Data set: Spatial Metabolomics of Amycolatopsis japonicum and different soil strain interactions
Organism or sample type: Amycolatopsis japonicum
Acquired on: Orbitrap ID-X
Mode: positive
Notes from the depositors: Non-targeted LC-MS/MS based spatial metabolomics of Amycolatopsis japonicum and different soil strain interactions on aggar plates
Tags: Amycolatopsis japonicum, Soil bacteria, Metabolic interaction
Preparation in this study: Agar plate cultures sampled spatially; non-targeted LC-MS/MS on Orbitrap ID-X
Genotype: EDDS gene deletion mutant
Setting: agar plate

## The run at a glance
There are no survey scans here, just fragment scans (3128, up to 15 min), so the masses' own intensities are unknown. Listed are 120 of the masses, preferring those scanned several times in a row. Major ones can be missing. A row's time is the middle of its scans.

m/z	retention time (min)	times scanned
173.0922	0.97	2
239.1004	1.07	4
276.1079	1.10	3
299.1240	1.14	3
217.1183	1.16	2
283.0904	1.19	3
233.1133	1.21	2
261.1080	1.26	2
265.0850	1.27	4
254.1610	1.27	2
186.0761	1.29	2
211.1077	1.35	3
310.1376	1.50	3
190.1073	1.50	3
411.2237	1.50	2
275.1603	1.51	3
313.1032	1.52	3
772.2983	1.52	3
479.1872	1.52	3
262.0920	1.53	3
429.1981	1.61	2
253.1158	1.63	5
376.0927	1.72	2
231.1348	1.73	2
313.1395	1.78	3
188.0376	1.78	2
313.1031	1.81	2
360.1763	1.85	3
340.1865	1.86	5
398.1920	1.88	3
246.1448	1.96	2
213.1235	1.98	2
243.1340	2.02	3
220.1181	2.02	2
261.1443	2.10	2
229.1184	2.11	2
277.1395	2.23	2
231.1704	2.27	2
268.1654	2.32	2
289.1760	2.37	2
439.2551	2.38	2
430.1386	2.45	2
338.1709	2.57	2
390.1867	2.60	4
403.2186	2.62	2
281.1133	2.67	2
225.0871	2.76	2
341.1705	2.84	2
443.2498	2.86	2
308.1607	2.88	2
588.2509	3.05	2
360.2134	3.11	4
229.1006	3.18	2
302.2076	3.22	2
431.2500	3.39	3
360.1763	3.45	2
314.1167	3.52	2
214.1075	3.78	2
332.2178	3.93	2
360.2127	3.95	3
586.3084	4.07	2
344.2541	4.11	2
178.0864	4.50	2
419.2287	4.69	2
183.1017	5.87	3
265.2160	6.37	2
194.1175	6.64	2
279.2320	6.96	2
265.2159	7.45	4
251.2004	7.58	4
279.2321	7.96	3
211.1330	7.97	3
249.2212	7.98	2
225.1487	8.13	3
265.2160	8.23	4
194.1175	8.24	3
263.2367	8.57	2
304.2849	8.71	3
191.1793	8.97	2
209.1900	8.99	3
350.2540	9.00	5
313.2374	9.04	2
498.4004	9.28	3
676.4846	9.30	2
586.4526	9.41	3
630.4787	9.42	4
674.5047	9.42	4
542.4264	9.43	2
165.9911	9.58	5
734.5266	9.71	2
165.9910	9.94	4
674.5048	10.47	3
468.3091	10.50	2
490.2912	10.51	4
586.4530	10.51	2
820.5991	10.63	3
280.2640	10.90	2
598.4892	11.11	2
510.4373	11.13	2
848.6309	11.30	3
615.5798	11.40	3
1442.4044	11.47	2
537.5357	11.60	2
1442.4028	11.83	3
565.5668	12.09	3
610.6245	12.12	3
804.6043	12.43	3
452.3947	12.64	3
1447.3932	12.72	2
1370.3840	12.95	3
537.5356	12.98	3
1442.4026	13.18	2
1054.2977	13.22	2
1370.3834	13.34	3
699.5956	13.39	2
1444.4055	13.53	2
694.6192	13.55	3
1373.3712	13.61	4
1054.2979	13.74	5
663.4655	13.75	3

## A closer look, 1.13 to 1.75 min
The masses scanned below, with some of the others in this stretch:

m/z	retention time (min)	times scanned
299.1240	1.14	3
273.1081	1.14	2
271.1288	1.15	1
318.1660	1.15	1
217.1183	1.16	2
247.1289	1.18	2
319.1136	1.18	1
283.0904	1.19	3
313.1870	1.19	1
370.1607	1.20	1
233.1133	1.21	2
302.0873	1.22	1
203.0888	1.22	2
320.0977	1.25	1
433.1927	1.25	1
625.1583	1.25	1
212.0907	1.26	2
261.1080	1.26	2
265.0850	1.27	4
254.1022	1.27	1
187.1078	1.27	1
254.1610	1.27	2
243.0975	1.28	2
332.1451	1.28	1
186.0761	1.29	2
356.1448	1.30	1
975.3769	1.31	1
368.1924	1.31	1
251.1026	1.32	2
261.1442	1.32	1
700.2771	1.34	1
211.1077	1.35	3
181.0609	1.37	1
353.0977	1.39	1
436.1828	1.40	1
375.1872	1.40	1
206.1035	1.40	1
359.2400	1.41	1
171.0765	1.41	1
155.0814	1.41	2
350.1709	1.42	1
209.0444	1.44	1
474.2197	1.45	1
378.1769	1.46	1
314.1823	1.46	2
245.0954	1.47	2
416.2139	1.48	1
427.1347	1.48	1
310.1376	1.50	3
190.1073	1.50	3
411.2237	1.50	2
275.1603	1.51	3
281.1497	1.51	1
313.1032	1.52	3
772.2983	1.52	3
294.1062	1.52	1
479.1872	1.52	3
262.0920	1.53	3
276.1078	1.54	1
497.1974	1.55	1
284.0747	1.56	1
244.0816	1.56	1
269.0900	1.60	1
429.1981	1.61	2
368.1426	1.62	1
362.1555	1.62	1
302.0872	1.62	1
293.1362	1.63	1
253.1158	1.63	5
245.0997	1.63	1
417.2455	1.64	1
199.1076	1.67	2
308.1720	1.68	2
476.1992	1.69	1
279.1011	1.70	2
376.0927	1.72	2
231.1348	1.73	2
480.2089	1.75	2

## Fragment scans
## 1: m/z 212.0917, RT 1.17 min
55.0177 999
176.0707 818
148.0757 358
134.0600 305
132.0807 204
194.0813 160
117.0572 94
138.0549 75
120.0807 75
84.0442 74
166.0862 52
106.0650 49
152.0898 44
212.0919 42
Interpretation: Likely formula C10H13NO4 ([M+H]+, ion C10H14NO4+). Estimated probability 0.90.
Peak formulas, by exact mass: 55.0177: C3H3O+ | 84.0442: C4H6NO+ | 106.0650: C7H8N+ | 120.0807: C8H10N+ (loss of C2H4O4) | 132.0807: C9H10N+ (loss of CH4O4) | 134.0600: C8H8NO+ (loss of C2H6O3) | 138.0549: C7H8NO2+ (loss of C3H6O2) | 148.0757: C9H10NO+ (loss of CH2O2 + H2O) | 166.0862: C9H12NO2+ (loss of CH2O2) | 176.0707: C10H10NO2+ (loss of 2 H2O) | 194.0813: C10H12NO3+ (loss of H2O) | 212.0919: C10H14NO4+ precursor

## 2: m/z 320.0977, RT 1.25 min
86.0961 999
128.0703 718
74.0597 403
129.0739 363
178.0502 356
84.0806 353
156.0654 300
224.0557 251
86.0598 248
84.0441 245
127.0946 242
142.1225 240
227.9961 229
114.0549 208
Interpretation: Ion formula probably C12H18NO9+. Estimated probability 0.59.
Peak formulas, by exact mass: 74.0597: C3H8NO+ | 84.0441: C4H6NO+ | 84.0806: C5H10N+ | 86.0598: C4H8NO+ | 86.0961: C5H12N+ | 114.0549: C5H8NO2+ | 128.0703: C6H10NO2+ | 142.1225: C8H16NO+ | 156.0654: C7H10NO3+ | 178.0502: C9H8NO3+ | 224.0557: C10H10NO5+

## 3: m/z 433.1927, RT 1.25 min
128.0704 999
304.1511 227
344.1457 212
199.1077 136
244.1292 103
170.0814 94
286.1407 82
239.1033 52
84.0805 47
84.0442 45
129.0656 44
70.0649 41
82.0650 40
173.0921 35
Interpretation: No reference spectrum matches. Ranked ion formulas (unconfirmed): C17H29N4O9+, score 0.20. Small ions: 170.0814 C8H12NO3+, 128.0704 C6H10NO2+.

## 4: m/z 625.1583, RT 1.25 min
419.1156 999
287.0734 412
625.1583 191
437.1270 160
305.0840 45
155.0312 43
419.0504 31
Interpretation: Likely formula C22H34O19 ([M+Na]+, ion C22H34NaO19+). Estimated probability 0.82.
Peak formulas, by exact mass: 155.0312: C5H8NaO4+ | 287.0734: C10H16NaO8+ | 305.0840: C10H18NaO9+ | 419.1156: C15H24NaO12+ | 625.1583: C22H34NaO19+ precursor
Structure candidates for C22H34O19 [M+Na]+, most likely first: Ribocitrin, O=C(O)CCC(CC(=O)O)(OC1OC(CO)C(OC2OC(CO)C(O)C2OC2OC(CO)C(O)C2O)C1O)C(=O)O (46%) | O=C(O)CCC(CC(=O)O)(OC1OC(CO)C(OC2OC(CO)C(O)C2O)C1OC1OC(CO)C(O)C1O)C(=O)O (18%) | something else (36%)

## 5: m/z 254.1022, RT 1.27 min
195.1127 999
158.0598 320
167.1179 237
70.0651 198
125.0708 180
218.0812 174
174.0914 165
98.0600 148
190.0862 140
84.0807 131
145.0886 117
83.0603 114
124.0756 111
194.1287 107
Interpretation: The ion is C12H16NO5+. This scan alone may not settle the call.

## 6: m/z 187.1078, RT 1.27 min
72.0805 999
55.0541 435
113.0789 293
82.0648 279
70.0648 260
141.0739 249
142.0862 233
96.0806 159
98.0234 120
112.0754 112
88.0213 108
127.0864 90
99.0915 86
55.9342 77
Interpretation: Likely formula C8H14N2O3 ([M+H]+, ion C8H15N2O3+). Estimated probability 0.84. Likely class: Carboxylic acids and derivatives.
Peak formulas, by exact mass: 55.0541: C4H7+ | 70.0648: C4H8N+ | 72.0805: C4H10N+ | 82.0648: C5H8N+ | 96.0806: C6H10N+ (loss of C2H5NO3) | 98.0234: C4H4NO2+ (loss of C4H11NO) | 99.0915: C5H11N2+ (loss of C3H4O3) | 112.0754: C6H10NO+ (loss of C2H5NO2) | 127.0864: C6H11N2O+ (loss of C2H4O2) | 142.0862: C7H12NO2+ (loss of CH3NO)

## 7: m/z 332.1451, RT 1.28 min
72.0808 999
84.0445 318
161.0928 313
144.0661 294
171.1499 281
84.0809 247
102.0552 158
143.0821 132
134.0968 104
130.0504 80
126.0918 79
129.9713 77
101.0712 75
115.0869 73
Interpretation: Ion formula probably C13H22N3O7+. Estimated probability 0.51.
Peak formulas, by exact mass: 72.0808: C4H10N+ | 84.0445: C4H6NO+ | 84.0809: C5H10N+ | 101.0712: C4H9N2O+ | 102.0552: C4H8NO2+ | 115.0869: C5H11N2O+ | 126.0918: C7H12NO+ | 130.0504: C5H8NO3+ | 134.0968: C9H12N+ | 143.0821: C6H11N2O2+ | 144.0661: C6H10NO3+ | 161.0928: C6H13N2O3+ | 171.1499: C9H19N2O+

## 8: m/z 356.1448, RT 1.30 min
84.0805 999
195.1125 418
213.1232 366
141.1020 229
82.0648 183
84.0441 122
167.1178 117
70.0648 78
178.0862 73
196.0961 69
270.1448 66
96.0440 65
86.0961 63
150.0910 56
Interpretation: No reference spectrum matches. Ranked ion formulas (unconfirmed): C15H22N3O7+, score 0.65. If right, neutral C15H21N3O7, [M+H]+. If C15H22N3O7+: fragment formulas: 270.1448 C12H20N3O4+, 213.1232 C10H17N2O3+, 196.0961 C10H14NO3+, 195.1125 C10H15N2O2+, 178.0862 C10H12NO2+, 167.1178 C9H15N2O+, 150.0910 C9H12NO+, 141.1020 C7H13N2O+, 96.0440 C5H6NO+, 86.0961 C5H12N+, 84.0805 C5H10N+, 84.0441 C4H6NO+, 82.0648 C5H8N+, 70.0648 C4H8N+.

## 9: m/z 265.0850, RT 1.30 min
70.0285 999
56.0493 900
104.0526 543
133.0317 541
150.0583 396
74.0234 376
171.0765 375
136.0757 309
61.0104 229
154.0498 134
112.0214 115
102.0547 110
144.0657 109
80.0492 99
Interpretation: Tentatively CSCCC(NC(=O)CC(N)C(=O)O)C(=O)O (C9H16N2O5S, [M+H]+). Estimated probability 0.68. Likely class: Peptidomimetics.
Peak formulas, by exact mass: 56.0493: C3H6N+ | 61.0104: C2H5S+ | 70.0285: C3H4NO+ | 74.0234: C2H4NO2+ | 80.0492: C5H6N+ | 102.0547: C4H8NO2+ | 104.0526: C4H10NS+ | 112.0214: C5H6NS+ | 133.0317: C5H9O2S+ | 136.0757: C8H10NO+ | 144.0657: C6H10NO3+ | 150.0583: C5H12NO2S+ | 154.0498: C7H8NO3+ | 171.0765: C7H11N2O3+ (loss of C2H6O2S)
Structure candidates for C9H16N2O5S [M+H]+, most likely first: CSCCC(NC(=O)CC(N)C(=O)O)C(=O)O (68%) | Asp-Met, CSCCC(NC(=O)C(N)CC(=O)O)C(=O)O (4%) | something else (28%)

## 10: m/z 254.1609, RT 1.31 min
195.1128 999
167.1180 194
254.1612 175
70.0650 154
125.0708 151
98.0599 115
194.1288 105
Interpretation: Tentatively Verpacamide A, NC(N)=NCCCC1NC(=O)C2CCCN2C1=O or a related isomer (C11H19N5O2, [M+H]+). Estimated probability 0.60. Likely class: Carboxylic acids and derivatives.
Peak formulas, by exact mass: 70.0650: C4H8N+ | 98.0599: C5H8NO+ | 125.0708: C6H9N2O+ | 167.1180: C9H15N2O+ (loss of C2H5N3O) | 194.1288: C10H16N3O+ (loss of CH4N2O) | 195.1128: C10H15N2O2+ (loss of CH5N3) | 254.1612: C11H20N5O2+ precursor

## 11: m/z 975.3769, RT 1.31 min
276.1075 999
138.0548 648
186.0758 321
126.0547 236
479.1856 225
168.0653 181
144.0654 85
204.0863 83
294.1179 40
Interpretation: Tentatively CC(=O)NC1C(O)OC(CO)C(OC2OC(CO)C(OC3OC(CO)C(OC4OC(CO)C(O)C(OC(C)C(=O)O)C4NC(C)=O)C(O)C3NC(C)=O)C(OC(C)C(=O)O)C2NC(C)=O)C1O or a related isomer (C38H62N4O25, [M+H]+). Estimated probability 0.50.
Peak formulas, by exact mass: 126.0547: C6H8NO2+ | 138.0548: C7H8NO2+ | 144.0654: C6H10NO3+ | 168.0653: C8H10NO3+ | 186.0758: C8H12NO4+ | 204.0863: C8H14NO5+ | 276.1075: C11H18NO7+ | 294.1179: C11H20NO8+
Structure candidates for C38H62N4O25 [M+H]+, most likely first: CC(=O)NC1C(O)OC(CO)C(OC2OC(CO)C(OC3OC(CO)C(OC4OC(CO)C(O)C(OC(C)C(=O)O)C4NC(C)=O)C(O)C3NC(C)=O)C(OC(C)C(=O)O)C2NC(C)=O)C1O (31%) | opyranose, CC(=O)NC1C(OC2C(CO)OC(OC3C(CO)OC(OC4C(CO)OC(O)C(NC(C)=O)C4OC(C)C(=O)O)C(NC(C)=O)C3O)C(NC(C)=O)C2OC(C)C(=O)O)OC(CO)C(O)C1O (20%) | CC(=O)NC1C(O)OC(CO)C(OC2OC(CO)C(OC3OC(CO)C(OC4OC(CO)C(O)C(OC(=O)C(C)O)C4NC(C)=O)C(O)C3NC(C)=O)C(OC(=O)C(C)O)C2NC(C)=O)C1O (9%) | something else (40%)

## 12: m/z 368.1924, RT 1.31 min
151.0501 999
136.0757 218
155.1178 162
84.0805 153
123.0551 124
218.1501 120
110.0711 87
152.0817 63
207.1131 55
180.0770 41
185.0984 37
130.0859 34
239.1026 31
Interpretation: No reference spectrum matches. Ranked ion formulas (unconfirmed): C16H26N5O5+, score 0.14. Small ions: 155.1178 C8H15N2O+, 152.0817 C7H10N3O+, 136.0757 C8H10NO+, 123.0551 C6H7N2O+, 110.0711 C5H8N3+, 84.0805 C5H10N+. Commonly read as 136.0757 (tyrosine immonium), 84.0805 (lysine or pipecolate immonium), though other structures fit.

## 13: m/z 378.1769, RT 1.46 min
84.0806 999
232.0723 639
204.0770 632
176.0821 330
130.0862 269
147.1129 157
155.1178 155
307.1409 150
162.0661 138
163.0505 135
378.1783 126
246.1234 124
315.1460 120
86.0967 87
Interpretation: Ion formula probably C17H24N5O5+. Estimated probability 0.51.
Peak formulas, by exact mass: 84.0806: C5H10N+ | 86.0967: C5H12N+ | 130.0862: C6H12NO2+ | 147.1129: C6H15N2O2+ | 155.1178: C8H15N2O+ | 162.0661: C8H8N3O+ | 163.0505: C8H7N2O2+ | 176.0821: C9H10N3O+ | 204.0770: C10H10N3O2+ | 246.1234: C13H16N3O2+ | 378.1783: C17H24N5O5+ precursor
Structure candidates for C17H23N5O5 [M+H]+, most likely first: NCCCCC(NC(=O)C(N)Cc1c[nH]c2cccc([N+](=O)[O-])c12)C(=O)O (in silico) (13%) | something else (87%)

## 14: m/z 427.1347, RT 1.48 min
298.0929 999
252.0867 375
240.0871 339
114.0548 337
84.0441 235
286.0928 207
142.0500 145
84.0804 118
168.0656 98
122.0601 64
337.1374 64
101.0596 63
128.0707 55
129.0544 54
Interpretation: Ion formula probably C18H23N2O10+. Another ion of the same compound would help confirm this. Estimated probability 0.54.
Peak formulas, by exact mass: 84.0441: C4H6NO+ | 84.0804: C5H10N+ | 101.0596: C5H9O2+ | 114.0548: C5H8NO2+ | 122.0601: C7H8NO+ | 128.0707: C6H10NO2+ | 129.0544: C6H9O3+ | 142.0500: C6H8NO3+ | 168.0656: C8H10NO3+ | 240.0871: C11H14NO5+ | 252.0867: C12H14NO5+ | 286.0928: C12H16NO7+ | 298.0929: C13H16NO7+

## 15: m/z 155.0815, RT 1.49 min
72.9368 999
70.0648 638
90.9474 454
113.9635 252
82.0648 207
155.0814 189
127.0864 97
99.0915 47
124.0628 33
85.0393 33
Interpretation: Ion formula probably C7H11N2O2+. Some main peaks are unassigned, so the spectrum may be mixed.

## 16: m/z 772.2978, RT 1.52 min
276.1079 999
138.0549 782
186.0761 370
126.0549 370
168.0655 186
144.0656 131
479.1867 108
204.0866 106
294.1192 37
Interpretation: Likely formula C30H49N3O20 ([M+H]+, ion C30H50N3O20+). Estimated probability 0.85.
Peak formulas, by exact mass: 126.0549: C6H8NO2+ | 138.0549: C7H8NO2+ | 144.0656: C6H10NO3+ | 168.0655: C8H10NO3+ | 186.0761: C8H12NO4+ | 204.0866: C8H14NO5+ | 276.1079: C11H18NO7+ | 479.1867: C19H31N2O12+
Structure candidates for C30H49N3O20 [M+H]+, most likely first: CC(=O)NC1C(OC2C(CO)OC(O)C(NC(C)=O)C2OC(C)C(=O)O)OC(CO)C(OC2OC(CO)C(O)C(OC(C)C(=O)O)C2NC(C)=O)C1O (47%) | CC(=O)NC1C(OC2C(CO)OC(OC3C(CO)OC(O)C(NC(C)=O)C3OC(C)C(=O)O)C(NC(C)=O)C2OC(C)C(=O)O)OC(CO)C(O)C1O (in silico) (4%) | something else (49%)

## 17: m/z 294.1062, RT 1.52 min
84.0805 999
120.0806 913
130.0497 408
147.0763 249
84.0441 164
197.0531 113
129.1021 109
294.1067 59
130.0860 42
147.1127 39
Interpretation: Likely formula C11H17N3O5 ([M+Na]+, ion C11H17N3NaO5+). Another ion of the same compound would help confirm this. Estimated probability 0.83.
Peak formulas, by exact mass: 84.0441: C4H6NO+ | 84.0805: C5H10N+ | 120.0806: C8H10N+ | 129.1021: C6H13N2O+ | 130.0497: C5H8NO3+ | 130.0860: C6H12NO2+ | 147.0763: C5H11N2O3+ | 197.0531: C6H10N2NaO4+ (loss of C5H7NO) | 294.1067: C11H17N3NaO5+ precursor

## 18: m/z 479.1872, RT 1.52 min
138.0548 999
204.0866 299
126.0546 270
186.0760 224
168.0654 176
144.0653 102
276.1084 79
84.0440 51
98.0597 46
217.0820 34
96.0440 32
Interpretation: Likely (NAG)(NAM)-None, CC(=O)NC1C(OC2C(CO)OC(O)C(NC(C)=O)C2OC(C)C(=O)O)OC(CO)C(O)C1O or a close isomer (C19H32N2O13, [M+H-H2O]+). Estimated probability 0.82.
Peak formulas, by exact mass: 84.0440: C4H6NO+ | 98.0597: C5H8NO+ | 126.0546: C6H8NO2+ | 138.0548: C7H8NO2+ | 144.0653: C6H10NO3+ | 168.0654: C8H10NO3+ | 186.0760: C8H12NO4+ | 204.0866: C8H14NO5+ | 276.1084: C11H18NO7+
Structure candidates, most likely first: (NAG)(NAM)-None, CC(=O)NC1C(OC2C(CO)OC(O)C(NC(C)=O)C2OC(C)C(=O)O)OC(CO)C(O)C1O as [M+H-H2O]+ (48%) | (NAG)(anNAM)-None, CC(=O)NC1C(OC2C3COC(O3)C(NC(C)=O)C2OC(C)C(=O)O)OC(CO)C(O)C1O as [M+H]+ (7%) | beta-MurNAc-(1->4)-GlcpNAc, CC(=O)NC1C(O)OC(CO)C(OC2OC(CO)C(O)C(OC(C)C(=O)O)C2NC(C)=O)C1O as [M+H-H2O]+ (7%) | CC(=O)NC1C(OC(=O)C(C)OC2C(O)C(CO)OC(O)C2NC(C)=O)OC(CO)C(O)C1O as [M+H-H2O]+ (3%) | something else (35%)

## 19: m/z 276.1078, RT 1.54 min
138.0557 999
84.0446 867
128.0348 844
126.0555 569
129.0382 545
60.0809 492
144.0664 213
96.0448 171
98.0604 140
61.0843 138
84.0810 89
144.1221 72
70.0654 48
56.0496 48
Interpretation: Ion formula probably C11H18NO7+. Estimated probability 0.86.
Peak formulas, by exact mass: 56.0496: C3H6N+ | 60.0809: C3H10N+ | 70.0654: C4H8N+ | 84.0446: C4H6NO+ | 84.0810: C5H10N+ | 96.0448: C5H6NO+ | 98.0604: C5H8NO+ | 126.0555: C6H8NO2+ | 128.0348: C5H6NO3+ | 138.0557: C7H8NO2+

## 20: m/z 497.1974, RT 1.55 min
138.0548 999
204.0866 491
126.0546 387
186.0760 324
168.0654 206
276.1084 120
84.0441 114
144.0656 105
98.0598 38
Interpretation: Appears at about the same time as scan 18, and the two masses fit one molecule, C19H32N2O13, as [M+H-H2O]+ there and [M+H]+ here. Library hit: (NAG)(NAM)-None; C19H32N2O13; [M+H]+; CC(=O)NC1C(OC2C(CO)OC(O)C(NC(C)=O)C2OC(C)C(=O)O)OC(CO)C(O)C1O.
Peak formulas, by exact mass: 84.0441: C4H6NO+ | 98.0598: C5H8NO+ | 126.0546: C6H8NO2+ | 138.0548: C7H8NO2+ | 144.0656: C6H10NO3+ | 168.0654: C8H10NO3+ | 186.0760: C8H12NO4+ | 204.0866: C8H14NO5+ HexNAc oxonium | 276.1084: C11H18NO7+

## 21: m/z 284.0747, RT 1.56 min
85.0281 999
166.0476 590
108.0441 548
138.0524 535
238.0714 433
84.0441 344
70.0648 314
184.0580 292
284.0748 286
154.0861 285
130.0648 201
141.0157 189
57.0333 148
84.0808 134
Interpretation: Tentatively 2-(3-carboxypropanoylamino)hexanedioic acid, O=C(O)CCCC(NC(=O)CCC(=O)O)C(=O)O (C10H15NO7, [M+Na]+). Another ion of the same compound would help confirm this. Estimated probability 0.67.
Peak formulas, by exact mass: 57.0333: C3H5O+ | 70.0648: C4H8N+ | 84.0441: C4H6NO+ | 84.0808: C5H10N+ | 85.0281: C4H5O2+ | 108.0441: C6H6NO+ | 130.0648: C9H8N+ | 138.0524: C5H9NNaO2+ | 141.0157: C4H6NaO4+ | 154.0861: C8H12NO2+ | 166.0476: C6H9NNaO3+ | 184.0580: C6H11NNaO4+ | 284.0748: C10H15NNaO7+ precursor

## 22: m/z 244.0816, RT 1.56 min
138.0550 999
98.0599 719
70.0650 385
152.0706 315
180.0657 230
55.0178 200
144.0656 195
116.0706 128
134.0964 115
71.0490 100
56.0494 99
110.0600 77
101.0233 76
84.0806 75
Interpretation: Tentatively 2-(3-carboxypropanoylamino)hexanedioic acid, O=C(O)CCCC(NC(=O)CCC(=O)O)C(=O)O (C10H15NO7, [M+H-H2O]+). Estimated probability 0.60. Likely class: Carboxylic acids and derivatives.
Peak formulas, by exact mass: 55.0178: C3H3O+ | 56.0494: C3H6N+ | 70.0650: C4H8N+ | 71.0490: C4H7O+ | 84.0806: C5H10N+ | 98.0599: C5H8NO+ | 101.0233: C4H5O3+ | 110.0600: C6H8NO+ | 116.0706: C5H10NO2+ | 138.0550: C7H8NO2+ | 144.0656: C6H10NO3+ | 152.0706: C8H10NO2+ (loss of C2H4O4) | 180.0657: C9H10NO3+ (loss of CH2O2 + H2O)
Structure candidates, most likely first: 2-(3-carboxypropanoylamino)hexanedioic acid, O=C(O)CCCC(NC(=O)CCC(=O)O)C(=O)O as [M+H-H2O]+ (60%) | 2-(2,5-dioxopyrrolidin-1-yl)hexanedioic acid, O=C(O)CCCC(C(=O)O)N1C(=O)CCC1=O as [M+H]+ (4%) | something else (36%)

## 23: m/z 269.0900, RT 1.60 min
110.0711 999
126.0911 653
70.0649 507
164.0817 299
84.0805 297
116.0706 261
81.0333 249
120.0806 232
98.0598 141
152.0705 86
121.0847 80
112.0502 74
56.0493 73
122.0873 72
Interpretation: Likely formula C10H18N2O4 ([M+K]+, ion C10H18KN2O4+). Another ion of the same compound would help confirm this. Estimated probability 0.70.
Peak formulas, by exact mass: 56.0493: C3H6N+ | 70.0649: C4H8N+ | 81.0333: C5H5O+ | 84.0805: C5H10N+ | 98.0598: C5H8NO+ | 116.0706: C5H10NO2+ | 120.0806: C8H10N+ | 126.0911: C7H12NO+ | 152.0705: C8H10NO2+

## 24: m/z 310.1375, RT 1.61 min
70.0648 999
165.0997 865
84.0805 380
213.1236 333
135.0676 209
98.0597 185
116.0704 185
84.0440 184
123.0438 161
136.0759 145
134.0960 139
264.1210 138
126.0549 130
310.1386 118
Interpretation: Likely formula C12H21N3O5 ([M+Na]+, ion C12H21N3NaO5+). This scan alone may not settle the call. Estimated probability 0.87.
Peak formulas, by exact mass: 70.0648: C4H8N+ | 84.0440: C4H6NO+ | 84.0805: C5H10N+ | 98.0597: C5H8NO+ | 116.0704: C5H10NO2+ | 123.0438: C7H7O2+ | 126.0549: C6H8NO2+ | 134.0960: C9H12N+ | 135.0676: C8H9NO+• | 136.0759: C8H10NO+ | 165.0997: C7H14N2NaO+ | 213.1236: C10H17N2O3+ (loss of C2H4NNaO2) | 310.1386: C12H21N3NaO5+ precursor
Structure candidates for C12H21N3O5 [M+Na]+, most likely first: CC(=O)NCCCCC(NC(=O)CNC(C)=O)C(=O)O (in silico) (15%) | something else (85%)

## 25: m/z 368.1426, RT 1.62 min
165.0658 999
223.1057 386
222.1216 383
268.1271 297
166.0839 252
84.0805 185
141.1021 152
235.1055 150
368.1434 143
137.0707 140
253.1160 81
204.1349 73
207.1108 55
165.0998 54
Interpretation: Likely formula C14H23N3O7 ([M+Na]+, ion C14H23N3NaO7+). Another ion of the same compound would help confirm this. Estimated probability 0.85.
Peak formulas, by exact mass: 84.0805: C5H10N+ | 137.0707: C7H9N2O+ | 141.1021: C7H13N2O+ | 165.0658: C8H9N2O2+ | 165.0998: C7H14N2NaO+ | 166.0839: C7H13NNaO2+ | 207.1108: C9H16N2NaO2+ | 222.1216: C9H17N3NaO2+ | 223.1057: C9H16N2NaO3+ | 235.1055: C10H16N2NaO3+ | 253.1160: C10H18N2NaO4+ | 268.1271: C10H19N3NaO4+ | 368.1434: C14H23N3NaO7+ precursor

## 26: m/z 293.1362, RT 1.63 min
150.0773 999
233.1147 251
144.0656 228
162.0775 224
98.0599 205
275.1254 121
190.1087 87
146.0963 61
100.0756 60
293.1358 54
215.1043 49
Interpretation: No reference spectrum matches. Ranked ion formulas (unconfirmed): C12H17N6O3+, score 0.70. If right, neutral C12H16N6O3, [M+H]+. If C12H17N6O3+: assigned ions: 275.1254 C12H15N6O2+, 233.1147 C10H13N6O+, 215.1043 C10H11N6+, 190.1087 C9H12N5+, 162.0775 C7H8N5+, 150.0773 C6H8N5+, 144.0656 C6H10NO3+, 100.0756 C5H10NO+, 98.0599 C5H8NO+. Losses from the precursor: H2O to 275.1254, C2H4O2 to 233.1147.

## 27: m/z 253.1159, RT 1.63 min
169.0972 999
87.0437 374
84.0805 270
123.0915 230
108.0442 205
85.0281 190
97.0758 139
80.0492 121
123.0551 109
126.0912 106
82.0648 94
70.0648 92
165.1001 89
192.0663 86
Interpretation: Appears at about the same time as scan 23, and together they fit one molecule, C10H18N2O4, as [M+K]+ there and [M+Na]+ here. Tentatively N,N'-Diacetyl-lysine, CC(=O)NCCCCC(NC(C)=O)C(=O)O (C10H18N2O4, [M+Na]+). This scan alone may not settle the call. Estimated probability 0.56.
Peak formulas, by exact mass: 70.0648: C4H8N+ | 80.0492: C5H6N+ | 82.0648: C5H8N+ | 84.0805: C5H10N+ | 85.0281: C4H5O2+ | 87.0437: C4H7O2+ | 97.0758: C5H9N2+ | 108.0442: C6H6NO+ | 123.0551: C6H7N2O+ | 123.0915: C7H11N2+ | 126.0912: C7H12NO+ | 165.1001: C7H14N2NaO+ (loss of C3H4O3) | 169.0972: C8H13N2O2+ (loss of C2H5NaO2)
Structure candidates for C10H18N2O4 [M+Na]+, most likely first: N,N'-Diacetyl-lysine, CC(=O)NCCCCC(NC(C)=O)C(=O)O (56%) | something else (44%)

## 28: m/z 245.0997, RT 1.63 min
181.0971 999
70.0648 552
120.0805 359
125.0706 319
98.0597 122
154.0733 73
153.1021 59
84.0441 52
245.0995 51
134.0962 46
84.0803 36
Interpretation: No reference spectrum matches. Formula: undetermined. Small ions: 153.1021 C8H13N2O+, 125.0706 C6H9N2O+, 120.0805 C8H10N+, 98.0597 C5H8NO+, 84.0441 C4H6NO+, 70.0648 C4H8N+. Commonly read as 120.0805 (phenylalanine immonium), 70.0648 (proline immonium), though other structures fit.

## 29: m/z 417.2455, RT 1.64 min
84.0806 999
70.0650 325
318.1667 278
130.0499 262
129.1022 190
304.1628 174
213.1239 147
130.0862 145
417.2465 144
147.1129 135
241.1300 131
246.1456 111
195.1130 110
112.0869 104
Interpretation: Tentatively Arg-Glu-Ile, CCC(C)C(NC(=O)C(CCC(=O)O)NC(=O)C(N)CCCN=C(N)N)C(=O)O or a related isomer (C17H32N6O6, [M+H]+). This scan alone may not settle the call. Estimated probability 0.51.
Peak formulas, by exact mass: 70.0650: C4H8N+ | 84.0806: C5H10N+ | 112.0869: C5H10N3+ | 129.1022: C6H13N2O+ | 130.0499: C5H8NO3+ | 130.0862: C6H12NO2+ | 147.1129: C6H15N2O2+ | 195.1130: C10H15N2O2+ | 213.1239: C10H17N2O3+ | 241.1300: C10H17N4O3+ | 318.1667: C13H24N3O6+ (loss of C4H9N3) | 417.2465: C17H33N6O6+ precursor
Structure candidates for C17H32N6O6 [M+H]+, most likely first: Arg-Glu-Ile, CCC(C)C(NC(=O)C(CCC(=O)O)NC(=O)C(N)CCCN=C(N)N)C(=O)O (15%) | Arg-Glu-Leu, CC(C)CC(NC(=O)C(CCC(=O)O)NC(=O)C(N)CCCN=C(N)N)C(=O)O (9%) | something else (76%)

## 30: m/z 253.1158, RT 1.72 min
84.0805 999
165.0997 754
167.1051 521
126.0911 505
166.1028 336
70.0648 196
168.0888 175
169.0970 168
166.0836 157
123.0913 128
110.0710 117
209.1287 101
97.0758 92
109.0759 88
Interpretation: Comes out with scan 23, and together they fit one molecule, C10H18N2O4, as [M+K]+ there and [M+Na]+ here. Tentatively N,N'-Diacetyl-lysine, CC(=O)NCCCCC(NC(C)=O)C(=O)O (C10H18N2O4, [M+Na]+). Estimated probability 0.64.
Peak formulas, by exact mass: 70.0648: C4H8N+ | 84.0805: C5H10N+ | 97.0758: C5H9N2+ | 109.0759: C6H9N2+ | 123.0913: C7H11N2+ | 126.0911: C7H12NO+ | 165.0997: C7H14N2NaO+ (loss of C3H4O3) | 166.0836: C7H13NNaO2+ (loss of C3H5NO2) | 168.0888: C8H12N2O2+• | 169.0970: C8H13N2O2+ (loss of C2H5NaO2)
Structure candidates for C10H18N2O4 [M+Na]+, most likely first: N,N'-Diacetyl-lysine, CC(=O)NCCCCC(NC(C)=O)C(=O)O (64%) | something else (36%)

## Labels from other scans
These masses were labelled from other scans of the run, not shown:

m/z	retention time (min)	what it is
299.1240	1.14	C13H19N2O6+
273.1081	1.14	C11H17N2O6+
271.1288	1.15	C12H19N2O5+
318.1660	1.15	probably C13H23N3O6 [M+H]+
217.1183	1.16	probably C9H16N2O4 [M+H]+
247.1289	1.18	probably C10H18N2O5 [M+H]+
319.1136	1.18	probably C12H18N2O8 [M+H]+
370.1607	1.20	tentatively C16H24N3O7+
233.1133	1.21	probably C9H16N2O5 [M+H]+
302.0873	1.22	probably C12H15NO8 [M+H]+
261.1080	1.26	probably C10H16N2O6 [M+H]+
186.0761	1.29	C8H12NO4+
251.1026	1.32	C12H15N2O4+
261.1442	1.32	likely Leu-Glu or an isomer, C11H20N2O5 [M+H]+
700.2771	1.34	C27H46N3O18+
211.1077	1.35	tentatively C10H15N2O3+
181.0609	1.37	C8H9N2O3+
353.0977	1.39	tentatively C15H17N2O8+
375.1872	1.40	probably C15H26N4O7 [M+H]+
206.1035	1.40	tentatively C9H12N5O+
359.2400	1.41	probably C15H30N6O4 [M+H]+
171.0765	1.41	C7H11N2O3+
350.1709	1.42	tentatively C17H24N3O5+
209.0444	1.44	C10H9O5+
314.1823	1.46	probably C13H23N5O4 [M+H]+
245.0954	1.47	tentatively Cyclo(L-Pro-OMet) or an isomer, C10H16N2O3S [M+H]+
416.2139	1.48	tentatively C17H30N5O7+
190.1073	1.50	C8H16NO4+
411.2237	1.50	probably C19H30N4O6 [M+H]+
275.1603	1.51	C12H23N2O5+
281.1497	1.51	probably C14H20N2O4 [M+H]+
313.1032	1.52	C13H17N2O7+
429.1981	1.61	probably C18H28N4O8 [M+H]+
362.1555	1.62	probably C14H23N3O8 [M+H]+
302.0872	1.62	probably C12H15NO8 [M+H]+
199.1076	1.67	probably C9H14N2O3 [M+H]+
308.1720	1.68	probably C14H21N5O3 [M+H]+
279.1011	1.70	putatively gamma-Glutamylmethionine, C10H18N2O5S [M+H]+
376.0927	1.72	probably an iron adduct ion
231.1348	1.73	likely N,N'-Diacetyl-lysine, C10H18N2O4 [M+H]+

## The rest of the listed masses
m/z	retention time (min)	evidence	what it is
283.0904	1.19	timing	probably [M+Na]+ of the molecule that gives 261.1080 (C10H16N2O6)
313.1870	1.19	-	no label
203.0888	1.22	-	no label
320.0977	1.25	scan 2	tentatively C12H18NO9+
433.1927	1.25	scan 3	no label
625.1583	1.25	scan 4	probably C22H34O19 [M+Na]+
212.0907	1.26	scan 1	probably C10H13NO4 [M+H]+
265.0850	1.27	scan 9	tentatively CSCCC(NC(=O)CC(N)C(=O)O)C(=O)O, C9H16N2O5S [M+H]+
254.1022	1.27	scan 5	probably C12H16NO5+
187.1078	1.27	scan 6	probably C8H14N2O3 [M+H]+
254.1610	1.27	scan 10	tentatively Verpacamide A or an isomer, C11H19N5O2 [M+H]+
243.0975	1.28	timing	probably [M+H-H2O]+ of the molecule that gives 261.1080 (C10H16N2O6)
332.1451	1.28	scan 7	tentatively C13H22N3O7+
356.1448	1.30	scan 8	no label
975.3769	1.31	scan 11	tentatively CC(=O)NC1C(O)OC(CO)C(OC2OC(CO)C(OC3OC(CO)C(OC4OC(CO)C(O)C(OC(C)C(=O)O)C4NC(C)=O)C(O)C3NC(C)=O)C(OC(C)C(=O)O)C2NC(C)=O)C1O or an isomer, C38H62N4O25 [M+H]+
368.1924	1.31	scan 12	no label
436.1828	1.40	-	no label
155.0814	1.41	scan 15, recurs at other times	tentatively C7H11N2O2+ (the spectrum may be mixed) (perhaps background, or a peak's tail)
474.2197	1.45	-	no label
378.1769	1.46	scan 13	tentatively C17H24N5O5+
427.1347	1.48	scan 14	tentatively C18H23N2O10+
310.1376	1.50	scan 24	probably C12H21N3O5 [M+Na]+
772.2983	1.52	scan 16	probably C30H49N3O20 [M+H]+
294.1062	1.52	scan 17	probably C11H17N3O5 [M+Na]+
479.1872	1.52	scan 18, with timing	probably [M+H-H2O]+ of the molecule that gives 497.1974 (putatively (NAG)(NAM)-None)
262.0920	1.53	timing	probably [M+H]+ of the molecule that gives 284.0747 (tentatively 2-(3-carboxypropanoylamino)hexanedioic acid)
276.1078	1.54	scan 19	tentatively C11H18NO7+
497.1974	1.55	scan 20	putatively (NAG)(NAM)-None, C19H32N2O13 [M+H]+
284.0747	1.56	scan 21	tentatively 2-(3-carboxypropanoylamino)hexanedioic acid, C10H15NO7 [M+Na]+
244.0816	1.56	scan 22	tentatively 2-(3-carboxypropanoylamino)hexanedioic acid, C10H15NO7 [M+H-H2O]+
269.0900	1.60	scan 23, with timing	probably [M+K]+ of the molecule that gives 253.1158 (tentatively N,N'-Diacetyl-lysine)
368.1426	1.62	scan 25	probably C14H23N3O7 [M+Na]+
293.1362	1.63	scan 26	no label
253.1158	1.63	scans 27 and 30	tentatively N,N'-Diacetyl-lysine, C10H18N2O4 [M+Na]+
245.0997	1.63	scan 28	no label
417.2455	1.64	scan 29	tentatively Arg-Glu-Ile or an isomer, C17H32N6O6 [M+H]+
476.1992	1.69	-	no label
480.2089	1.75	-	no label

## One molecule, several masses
- At 1.26 min, 3 masses probably come from one molecule, C10H16N2O6: 261.1080 [M+H]+, 283.0904 [M+Na]+ and 243.0975 [M+H-H2O]+.
- At 1.55 min, 2 masses probably come from one molecule, putatively (NAG)(NAM)-None (C19H32N2O13): 497.1974 [M+H]+ and 479.1872 [M+H-H2O]+.
- At 1.56 min, 2 masses probably come from one molecule, tentatively 2-(3-carboxypropanoylamino)hexanedioic acid (C10H15NO7): 284.0747 [M+Na]+ and 262.0920 [M+H]+.
- At 1.63 min, 2 masses probably come from one molecule, tentatively N,N'-Diacetyl-lysine (C10H18N2O4): 253.1158 [M+Na]+ and 269.0900 [M+K]+.